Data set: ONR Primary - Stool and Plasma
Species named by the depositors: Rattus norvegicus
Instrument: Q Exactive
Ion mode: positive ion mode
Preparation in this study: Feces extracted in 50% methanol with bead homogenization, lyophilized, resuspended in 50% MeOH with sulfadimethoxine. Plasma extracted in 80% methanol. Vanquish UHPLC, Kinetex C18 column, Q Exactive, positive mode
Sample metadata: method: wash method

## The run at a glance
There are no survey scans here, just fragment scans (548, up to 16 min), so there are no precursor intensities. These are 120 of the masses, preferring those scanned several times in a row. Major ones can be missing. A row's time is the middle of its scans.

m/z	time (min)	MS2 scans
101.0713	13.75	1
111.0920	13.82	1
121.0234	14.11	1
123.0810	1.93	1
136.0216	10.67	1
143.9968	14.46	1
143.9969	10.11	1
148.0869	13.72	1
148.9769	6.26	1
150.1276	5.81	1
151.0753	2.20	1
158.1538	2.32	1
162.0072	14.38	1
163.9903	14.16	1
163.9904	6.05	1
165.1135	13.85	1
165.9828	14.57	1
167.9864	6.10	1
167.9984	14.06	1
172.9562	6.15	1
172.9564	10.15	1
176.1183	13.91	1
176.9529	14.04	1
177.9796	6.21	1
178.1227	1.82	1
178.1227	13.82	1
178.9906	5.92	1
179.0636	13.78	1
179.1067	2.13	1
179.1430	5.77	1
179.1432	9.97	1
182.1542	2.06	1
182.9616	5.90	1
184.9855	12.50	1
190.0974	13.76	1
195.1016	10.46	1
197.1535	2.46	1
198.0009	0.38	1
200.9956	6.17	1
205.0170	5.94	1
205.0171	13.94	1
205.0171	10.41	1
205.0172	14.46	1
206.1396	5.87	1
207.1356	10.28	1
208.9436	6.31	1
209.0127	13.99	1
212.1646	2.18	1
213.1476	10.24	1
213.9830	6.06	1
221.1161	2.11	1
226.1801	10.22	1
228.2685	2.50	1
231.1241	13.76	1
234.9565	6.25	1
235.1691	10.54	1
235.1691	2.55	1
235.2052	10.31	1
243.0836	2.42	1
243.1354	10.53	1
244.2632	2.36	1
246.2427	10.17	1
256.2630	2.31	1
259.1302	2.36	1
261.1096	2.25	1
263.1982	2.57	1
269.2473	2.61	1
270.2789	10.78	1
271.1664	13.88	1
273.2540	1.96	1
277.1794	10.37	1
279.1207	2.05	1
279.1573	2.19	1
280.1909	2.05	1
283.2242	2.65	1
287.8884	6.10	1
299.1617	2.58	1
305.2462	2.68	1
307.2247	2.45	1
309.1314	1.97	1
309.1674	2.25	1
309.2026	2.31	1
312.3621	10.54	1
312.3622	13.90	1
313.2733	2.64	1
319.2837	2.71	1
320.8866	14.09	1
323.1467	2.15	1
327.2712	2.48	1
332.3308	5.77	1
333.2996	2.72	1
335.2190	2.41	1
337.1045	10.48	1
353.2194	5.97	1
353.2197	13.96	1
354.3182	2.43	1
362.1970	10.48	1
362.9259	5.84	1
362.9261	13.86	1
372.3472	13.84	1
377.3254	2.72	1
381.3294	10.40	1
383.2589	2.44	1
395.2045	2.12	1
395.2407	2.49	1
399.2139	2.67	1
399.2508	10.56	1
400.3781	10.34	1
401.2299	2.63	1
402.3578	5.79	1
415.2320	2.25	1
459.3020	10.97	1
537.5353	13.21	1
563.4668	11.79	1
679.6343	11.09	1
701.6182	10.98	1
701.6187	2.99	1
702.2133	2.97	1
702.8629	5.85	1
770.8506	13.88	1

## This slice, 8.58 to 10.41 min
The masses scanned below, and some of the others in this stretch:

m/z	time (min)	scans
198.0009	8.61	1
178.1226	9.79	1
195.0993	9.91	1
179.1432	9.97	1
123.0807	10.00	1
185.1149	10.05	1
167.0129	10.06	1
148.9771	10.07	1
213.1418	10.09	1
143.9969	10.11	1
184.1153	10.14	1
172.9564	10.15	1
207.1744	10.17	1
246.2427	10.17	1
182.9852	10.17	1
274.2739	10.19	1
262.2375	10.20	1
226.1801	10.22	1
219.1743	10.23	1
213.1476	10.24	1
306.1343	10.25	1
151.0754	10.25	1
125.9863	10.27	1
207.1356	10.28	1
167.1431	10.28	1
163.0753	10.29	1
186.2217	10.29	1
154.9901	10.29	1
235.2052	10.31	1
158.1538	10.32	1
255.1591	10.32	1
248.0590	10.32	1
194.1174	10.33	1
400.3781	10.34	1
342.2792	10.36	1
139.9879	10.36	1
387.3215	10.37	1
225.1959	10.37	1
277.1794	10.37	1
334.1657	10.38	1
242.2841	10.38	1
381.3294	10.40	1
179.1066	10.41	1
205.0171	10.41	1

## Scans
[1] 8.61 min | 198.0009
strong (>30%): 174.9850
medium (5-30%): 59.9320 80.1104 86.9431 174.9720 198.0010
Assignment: Reads as inorganic or metal-containing ion.

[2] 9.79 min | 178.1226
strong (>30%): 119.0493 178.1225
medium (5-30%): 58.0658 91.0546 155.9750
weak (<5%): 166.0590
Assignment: Ion formula C11H16NO+; adduct and structure open.
Peak assignments:
- 178.1225: C11H16NO+ (precursor)
- 119.0493: C8H7O+ (loss of C3H9N)
- 91.0546: C7H7+ (loss of C4H9NO)
- 58.0658: C3H8N+ (loss of C8H8O)
Possible structures for C11H16NO [M]+ (probability):
- (3-formylphenyl)methyl-trimethylazanium, C[N+](C)(C)Cc1cccc(C=O)c1: 0.19
- (2-formylphenyl)methyl-trimethylazanium, C[N+](C)(C)Cc1ccccc1C=O: 0.19
- trimethyl(phenacyl)azanium, C[N+](C)(C)CC(=O)c1ccccc1: 0.16
- (4-formylphenyl)methyl-trimethylazanium, C[N+](C)(C)Cc1ccc(C=O)cc1: 0.04
- something else: 0.42

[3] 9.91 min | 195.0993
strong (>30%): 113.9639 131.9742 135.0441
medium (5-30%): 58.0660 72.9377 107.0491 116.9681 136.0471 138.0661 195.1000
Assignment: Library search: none. No formula scored well. Fragments with one fitting formula: 138.0661 C6H8N3O+.

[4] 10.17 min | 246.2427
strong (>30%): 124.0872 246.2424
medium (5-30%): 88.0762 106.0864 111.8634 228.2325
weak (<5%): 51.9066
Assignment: Ion formula C14H32NO2+; adduct and structure open.

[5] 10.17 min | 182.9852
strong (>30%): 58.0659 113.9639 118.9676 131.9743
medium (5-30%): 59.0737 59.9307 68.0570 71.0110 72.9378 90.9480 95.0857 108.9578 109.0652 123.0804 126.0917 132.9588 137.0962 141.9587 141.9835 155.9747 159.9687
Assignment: Reads as inorganic or metal-containing ion.

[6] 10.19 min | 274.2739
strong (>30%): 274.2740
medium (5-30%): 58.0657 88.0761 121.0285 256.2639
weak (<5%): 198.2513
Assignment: Ion formula C16H36NO2+; adduct and structure open.
Peak assignments:
- 274.2740: C16H36NO2+ (precursor)
- 256.2639: C16H34NO+ (loss of H2O)
- 88.0761: C4H10NO+ (loss of C12H26O)
- 58.0657: C3H8N+

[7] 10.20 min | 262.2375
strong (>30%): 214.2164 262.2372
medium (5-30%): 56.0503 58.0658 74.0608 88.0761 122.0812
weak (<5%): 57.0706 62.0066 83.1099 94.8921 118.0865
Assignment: Tentatively N,N-bis(2-hydroxyethyl)decan-1-amine oxide, CCCCCCCCCC[N+]([O-])(CCO)CCO or a related isomer (C14H31NO3, [M+H]+).
Peak assignments:
- 262.2372: C14H32NO3+ (precursor)
- 214.2164: C13H28NO+ (loss of CH4O2)
- 122.0812: C4H12NO3+ (loss of C10H20)
- 118.0865: C5H12NO2+ (loss of C9H20O)
- 88.0761: C4H10NO+ (loss of C10H22O2)
- 74.0608: C3H8NO+ (loss of C11H24O2)
- 58.0658: C3H8N+
- 57.0706: C4H9+
- 56.0503: C3H6N+
Possible structures for C14H31NO3 [M+H]+ (probability):
- N,N-bis(2-hydroxyethyl)decan-1-amine oxide, CCCCCCCCCC[N+]([O-])(CCO)CCO: 0.41
- something else: 0.59

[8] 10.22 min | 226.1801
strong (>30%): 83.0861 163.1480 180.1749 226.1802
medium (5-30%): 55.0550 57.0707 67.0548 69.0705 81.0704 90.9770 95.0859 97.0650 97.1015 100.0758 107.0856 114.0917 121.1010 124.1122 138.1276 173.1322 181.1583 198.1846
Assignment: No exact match. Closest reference: FA 13:1;O2 ([M+H-H2O]+ 227.1642), shifted by -0.9840 (+HN -O). That gives C13H24NO2+. Suggests O replaced by NH (such as acid to amide). The formula is firmer than the structure.
Peak assignments:
- 226.1802: C13H24NO2+ (precursor)
- 181.1583: C12H21O+ (loss of CH3NO)
- 180.1749: C12H22N+ (loss of CH2O2)
- 163.1480: C12H19+ (loss of CH5NO2)
- 138.1276: C9H16N+ (loss of C4H8O2)
- 124.1122: C8H14N+ (loss of C5H10O2)
- 121.1010: C9H13+ (loss of C4H11NO2)
- 114.0917: C6H12NO+ (loss of C7H12O)
- 107.0856: C8H11+ (loss of C5H13NO2)
- 100.0758: C5H10NO+ (loss of C8H14O)
- 97.1015: C7H13+ (loss of C6H11NO2)
- 97.0650: C6H9O+ (loss of C7H15NO)
- 95.0859: C7H11+ (loss of C6H13NO2)
- 83.0861: C6H11+ (loss of C7H13NO2)
- 81.0704: C6H9+ (loss of C7H15NO2)
- 69.0705: C5H9+ (loss of C8H15NO2)
- 67.0548: C5H7+ (loss of C8H17NO2)
- 57.0707: C4H9+ (loss of C9H15NO2)
- 55.0550: C4H7+ (loss of C9H17NO2)

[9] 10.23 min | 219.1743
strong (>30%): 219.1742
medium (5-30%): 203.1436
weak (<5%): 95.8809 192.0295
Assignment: Ion formula C15H23O+; adduct and structure open.
Peak assignments:
- 219.1742: C15H23O+ (precursor)
- 203.1436: C14H19O+ (loss of CH4)

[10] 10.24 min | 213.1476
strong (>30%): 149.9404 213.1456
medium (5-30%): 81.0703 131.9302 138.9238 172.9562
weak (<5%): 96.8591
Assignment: Reads as inorganic or metal-containing ion.

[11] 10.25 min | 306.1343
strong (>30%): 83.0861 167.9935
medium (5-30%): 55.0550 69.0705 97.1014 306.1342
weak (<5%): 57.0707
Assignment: Tentative composition C17H24NS2+.
Peak assignments:
- 306.1342: C17H24NS2+ (precursor)
- 167.9935: C7H6NS2+ (loss of C10H18)
- 97.1014: C7H13+
- 83.0861: C6H11+
- 69.0705: C5H9+
- 57.0707: C4H9+
- 55.0550: C4H7+

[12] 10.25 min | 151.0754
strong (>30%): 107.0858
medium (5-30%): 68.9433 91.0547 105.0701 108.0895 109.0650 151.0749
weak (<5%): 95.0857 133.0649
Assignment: Likely formula C9H10O2 ([M+H]+, ion C9H11O2+). Class: Benzene and substituted derivatives.
Peak assignments:
- 151.0749: C9H11O2+ (precursor)
- 133.0649: C9H9O+ (loss of H2O)
- 109.0650: C7H9O+ (loss of C2H2O)
- 107.0858: C8H11+ (loss of CO2)
- 105.0701: C8H9+ (loss of CH2O2)
- 95.0857: C7H11+ (loss of C2O2)
- 91.0547: C7H7+ (loss of C2H4O2)
Possible structures for C9H10O2 [M+H]+ (probability):
- 3,4-Dimethylbenzoic acid, Cc1ccc(C(=O)O)cc1C: 0.12
- Hydrocinnamic acid, O=C(O)CCc1ccccc1: 0.09
- 3,5-dimethylbenzoic acid, Cc1cc(C)cc(C(=O)O)c1: 0.08
- 2,3-dimethylbenzoic acid, Cc1cccc(C(=O)O)c1C: 0.07
- 2,4-dimethylbenzoic acid, Cc1ccc(C(=O)O)c(C)c1: 0.05
- something else: 0.59

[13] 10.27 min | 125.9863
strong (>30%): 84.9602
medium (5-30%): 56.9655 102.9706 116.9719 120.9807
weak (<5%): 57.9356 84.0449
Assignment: Reads as inorganic or metal-containing ion.

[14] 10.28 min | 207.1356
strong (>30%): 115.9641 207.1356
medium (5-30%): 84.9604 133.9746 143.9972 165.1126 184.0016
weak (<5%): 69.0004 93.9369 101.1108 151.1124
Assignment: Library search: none. No formula scored well. Fragments with one fitting formula: 165.1126 C7H17O4+, 151.1124 C10H15O+.

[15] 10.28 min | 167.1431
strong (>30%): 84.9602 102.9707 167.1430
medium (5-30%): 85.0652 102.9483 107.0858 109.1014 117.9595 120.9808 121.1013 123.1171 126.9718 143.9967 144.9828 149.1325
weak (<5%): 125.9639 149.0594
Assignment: Likely formula C11H18O ([M+H]+, ion C11H19O+). Some main peaks are unassigned, so the spectrum may be mixed.

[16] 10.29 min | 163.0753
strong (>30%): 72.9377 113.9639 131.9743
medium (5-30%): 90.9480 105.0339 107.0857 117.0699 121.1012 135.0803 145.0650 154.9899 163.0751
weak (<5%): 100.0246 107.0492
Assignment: Tentative composition C10H11O2+. Some main peaks are unassigned, so the spectrum may be mixed.

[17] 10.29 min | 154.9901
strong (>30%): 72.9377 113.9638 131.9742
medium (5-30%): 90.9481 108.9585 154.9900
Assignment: Reads as inorganic or metal-containing ion.

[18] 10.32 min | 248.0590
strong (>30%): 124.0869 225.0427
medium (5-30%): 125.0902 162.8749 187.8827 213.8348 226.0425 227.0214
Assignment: Reads as siloxane background ion.

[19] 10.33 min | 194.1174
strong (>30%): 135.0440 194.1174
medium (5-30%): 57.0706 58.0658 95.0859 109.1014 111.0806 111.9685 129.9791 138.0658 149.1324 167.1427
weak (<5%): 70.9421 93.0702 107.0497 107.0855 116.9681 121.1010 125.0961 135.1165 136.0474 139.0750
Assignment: Tentatively (4-carboxyphenyl)methyl-trimethylazanium, C[N+](C)(C)Cc1ccc(C(=O)O)cc1 or a related isomer (C11H16NO2, [M]+).
Peak assignments:
- 194.1174: C11H16NO2+ (precursor)
- 139.0750: C8H11O2+ (loss of C3H5N)
- 135.1165: C10H15+ (loss of CHNO2)
- 135.0440: C8H7O2+ (loss of C3H9N)
- 125.0961: C8H13O+ (loss of C3H3NO)
- 121.1010: C9H13+ (loss of C2H3NO2)
- 111.0806: C7H11O+ (loss of C4H5NO)
- 109.1014: C8H13+ (loss of C3H3NO2)
- 107.0855: C8H11+ (loss of C3H5NO2)
- 107.0497: C7H7O+ (loss of C4H9NO)
- 95.0859: C7H11+ (loss of C4H5NO2)
- 93.0702: C7H9+ (loss of C4H7NO2)
- 58.0658: C3H8N+ (loss of C8H8O2)
- 57.0706: C4H9+ (loss of C7H7NO2)
Possible structures for C11H16NO2 [M]+ (probability):
- (4-carboxyphenyl)methyl-trimethylazanium, C[N+](C)(C)Cc1ccc(C(=O)O)cc1: 0.46
- something else: 0.54

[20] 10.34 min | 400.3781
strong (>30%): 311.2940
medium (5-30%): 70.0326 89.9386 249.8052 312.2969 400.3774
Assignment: Ion formula C24H50NO3+; adduct and structure open.

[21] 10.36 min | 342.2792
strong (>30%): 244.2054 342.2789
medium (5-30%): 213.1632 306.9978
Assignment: Tentative composition C23H36NO+.

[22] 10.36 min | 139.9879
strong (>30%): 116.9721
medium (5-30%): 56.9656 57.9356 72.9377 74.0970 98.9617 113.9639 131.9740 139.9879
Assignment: Reads as inorganic or metal-containing ion.

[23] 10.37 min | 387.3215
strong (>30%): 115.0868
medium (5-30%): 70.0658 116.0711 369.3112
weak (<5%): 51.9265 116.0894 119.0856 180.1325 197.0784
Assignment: Likely 3-hydroxyhexadecanoyl ornithine, CCCCCCCCCCCCCC(O)CC(=O)NC(CCCN)C(=O)O or a close isomer (C21H42N2O4, [M+H]+). Class: Carboxylic acids and derivatives.
Peak assignments:
- 369.3112: C21H41N2O3+ (loss of H2O)
- 119.0856: C9H11+
- 116.0711: C5H10NO2+
- 115.0868: C5H11N2O+
- 70.0658: C4H8N+
Possible structures for C21H42N2O4 [M+H]+ (probability):
- 3-hydroxyhexadecanoyl ornithine, CCCCCCCCCCCCCC(O)CC(=O)NC(CCCN)C(=O)O: 0.28
- something else: 0.72

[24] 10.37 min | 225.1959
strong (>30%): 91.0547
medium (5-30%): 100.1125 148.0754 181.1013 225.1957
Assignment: Likely formula C13H24N2O ([M+H]+, ion C13H25N2O+).
Peak assignments:
- 225.1957: C13H25N2O+ (precursor)
- 100.1125: C6H14N+ (loss of C7H11NO)
- 91.0547: C7H7+
Possible structures for C13H24N2O [M+H]+ (probability):
- Dicyclohexylurea, O=C(NC1CCCCC1)NC1CCCCC1: 0.34
- something else: 0.66

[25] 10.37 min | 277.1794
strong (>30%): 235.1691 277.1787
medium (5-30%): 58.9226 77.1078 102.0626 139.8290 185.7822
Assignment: Tentative composition C17H25O3+.

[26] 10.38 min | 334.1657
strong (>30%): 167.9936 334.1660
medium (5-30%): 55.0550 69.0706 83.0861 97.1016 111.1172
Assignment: Likely formula C19H27NS2 ([M+H]+, ion C19H28NS2+). Class: Benzothiazoles.
Peak assignments:
- 334.1660: C19H28NS2+ (precursor)
- 167.9936: C7H6NS2+ (loss of C12H22)
- 111.1172: C8H15+
- 97.1016: C7H13+
- 83.0861: C6H11+
- 69.0706: C5H9+
- 55.0550: C4H7+

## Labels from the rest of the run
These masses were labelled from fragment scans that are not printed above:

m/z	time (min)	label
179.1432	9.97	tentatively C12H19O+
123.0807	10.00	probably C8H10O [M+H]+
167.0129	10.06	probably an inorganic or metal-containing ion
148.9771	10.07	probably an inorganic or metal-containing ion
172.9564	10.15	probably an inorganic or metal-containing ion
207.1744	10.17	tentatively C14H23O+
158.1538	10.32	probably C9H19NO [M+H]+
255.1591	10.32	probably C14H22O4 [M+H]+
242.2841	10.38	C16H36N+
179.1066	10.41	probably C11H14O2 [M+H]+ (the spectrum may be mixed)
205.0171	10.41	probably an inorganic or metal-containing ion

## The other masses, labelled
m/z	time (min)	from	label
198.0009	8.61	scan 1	probably an inorganic or metal-containing ion
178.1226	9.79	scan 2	C11H16NO+
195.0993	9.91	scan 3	no label
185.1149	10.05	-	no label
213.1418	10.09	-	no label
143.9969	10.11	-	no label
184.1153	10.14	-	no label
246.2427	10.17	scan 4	probably C14H32NO2+
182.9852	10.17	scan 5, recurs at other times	probably an inorganic or metal-containing ion (perhaps background, or a peak's tail)
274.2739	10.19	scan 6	C16H36NO2+
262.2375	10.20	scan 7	tentatively N,N-bis(2-hydroxyethyl)decan-1-amine oxide or an isomer, C14H31NO3 [M+H]+, usually a lab contaminant
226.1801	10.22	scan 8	C13H24NO2+
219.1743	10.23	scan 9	C15H23O+
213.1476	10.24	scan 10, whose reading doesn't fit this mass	no label
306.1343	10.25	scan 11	tentatively C17H24NS2+
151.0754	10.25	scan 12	probably C9H10O2 [M+H]+
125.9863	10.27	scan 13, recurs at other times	probably an inorganic or metal-containing ion (perhaps background, or a peak's tail)
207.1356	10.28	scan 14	no label
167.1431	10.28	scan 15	probably C11H18O [M+H]+ (the spectrum may be mixed)
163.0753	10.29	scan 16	tentatively C10H11O2+ (the spectrum may be mixed)
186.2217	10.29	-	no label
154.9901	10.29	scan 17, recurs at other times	probably an inorganic or metal-containing ion (perhaps background, or a peak's tail)
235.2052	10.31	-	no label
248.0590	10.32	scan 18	probably a siloxane background ion
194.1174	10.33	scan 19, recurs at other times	tentatively (4-carboxyphenyl)methyl-trimethylazanium or an isomer, C11H16NO2 [M]+, usually a lab contaminant (perhaps background, or a peak's tail)
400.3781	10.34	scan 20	probably C24H50NO3+
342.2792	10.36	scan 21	tentatively C23H36NO+
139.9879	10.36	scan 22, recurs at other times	probably an inorganic or metal-containing ion (perhaps background, or a peak's tail)
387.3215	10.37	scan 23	likely 3-hydroxyhexadecanoyl ornithine or an isomer, C21H42N2O4 [M+H]+
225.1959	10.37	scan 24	probably C13H24N2O [M+H]+
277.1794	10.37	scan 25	tentatively C17H25O3+
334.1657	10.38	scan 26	probably C19H27NS2 [M+H]+
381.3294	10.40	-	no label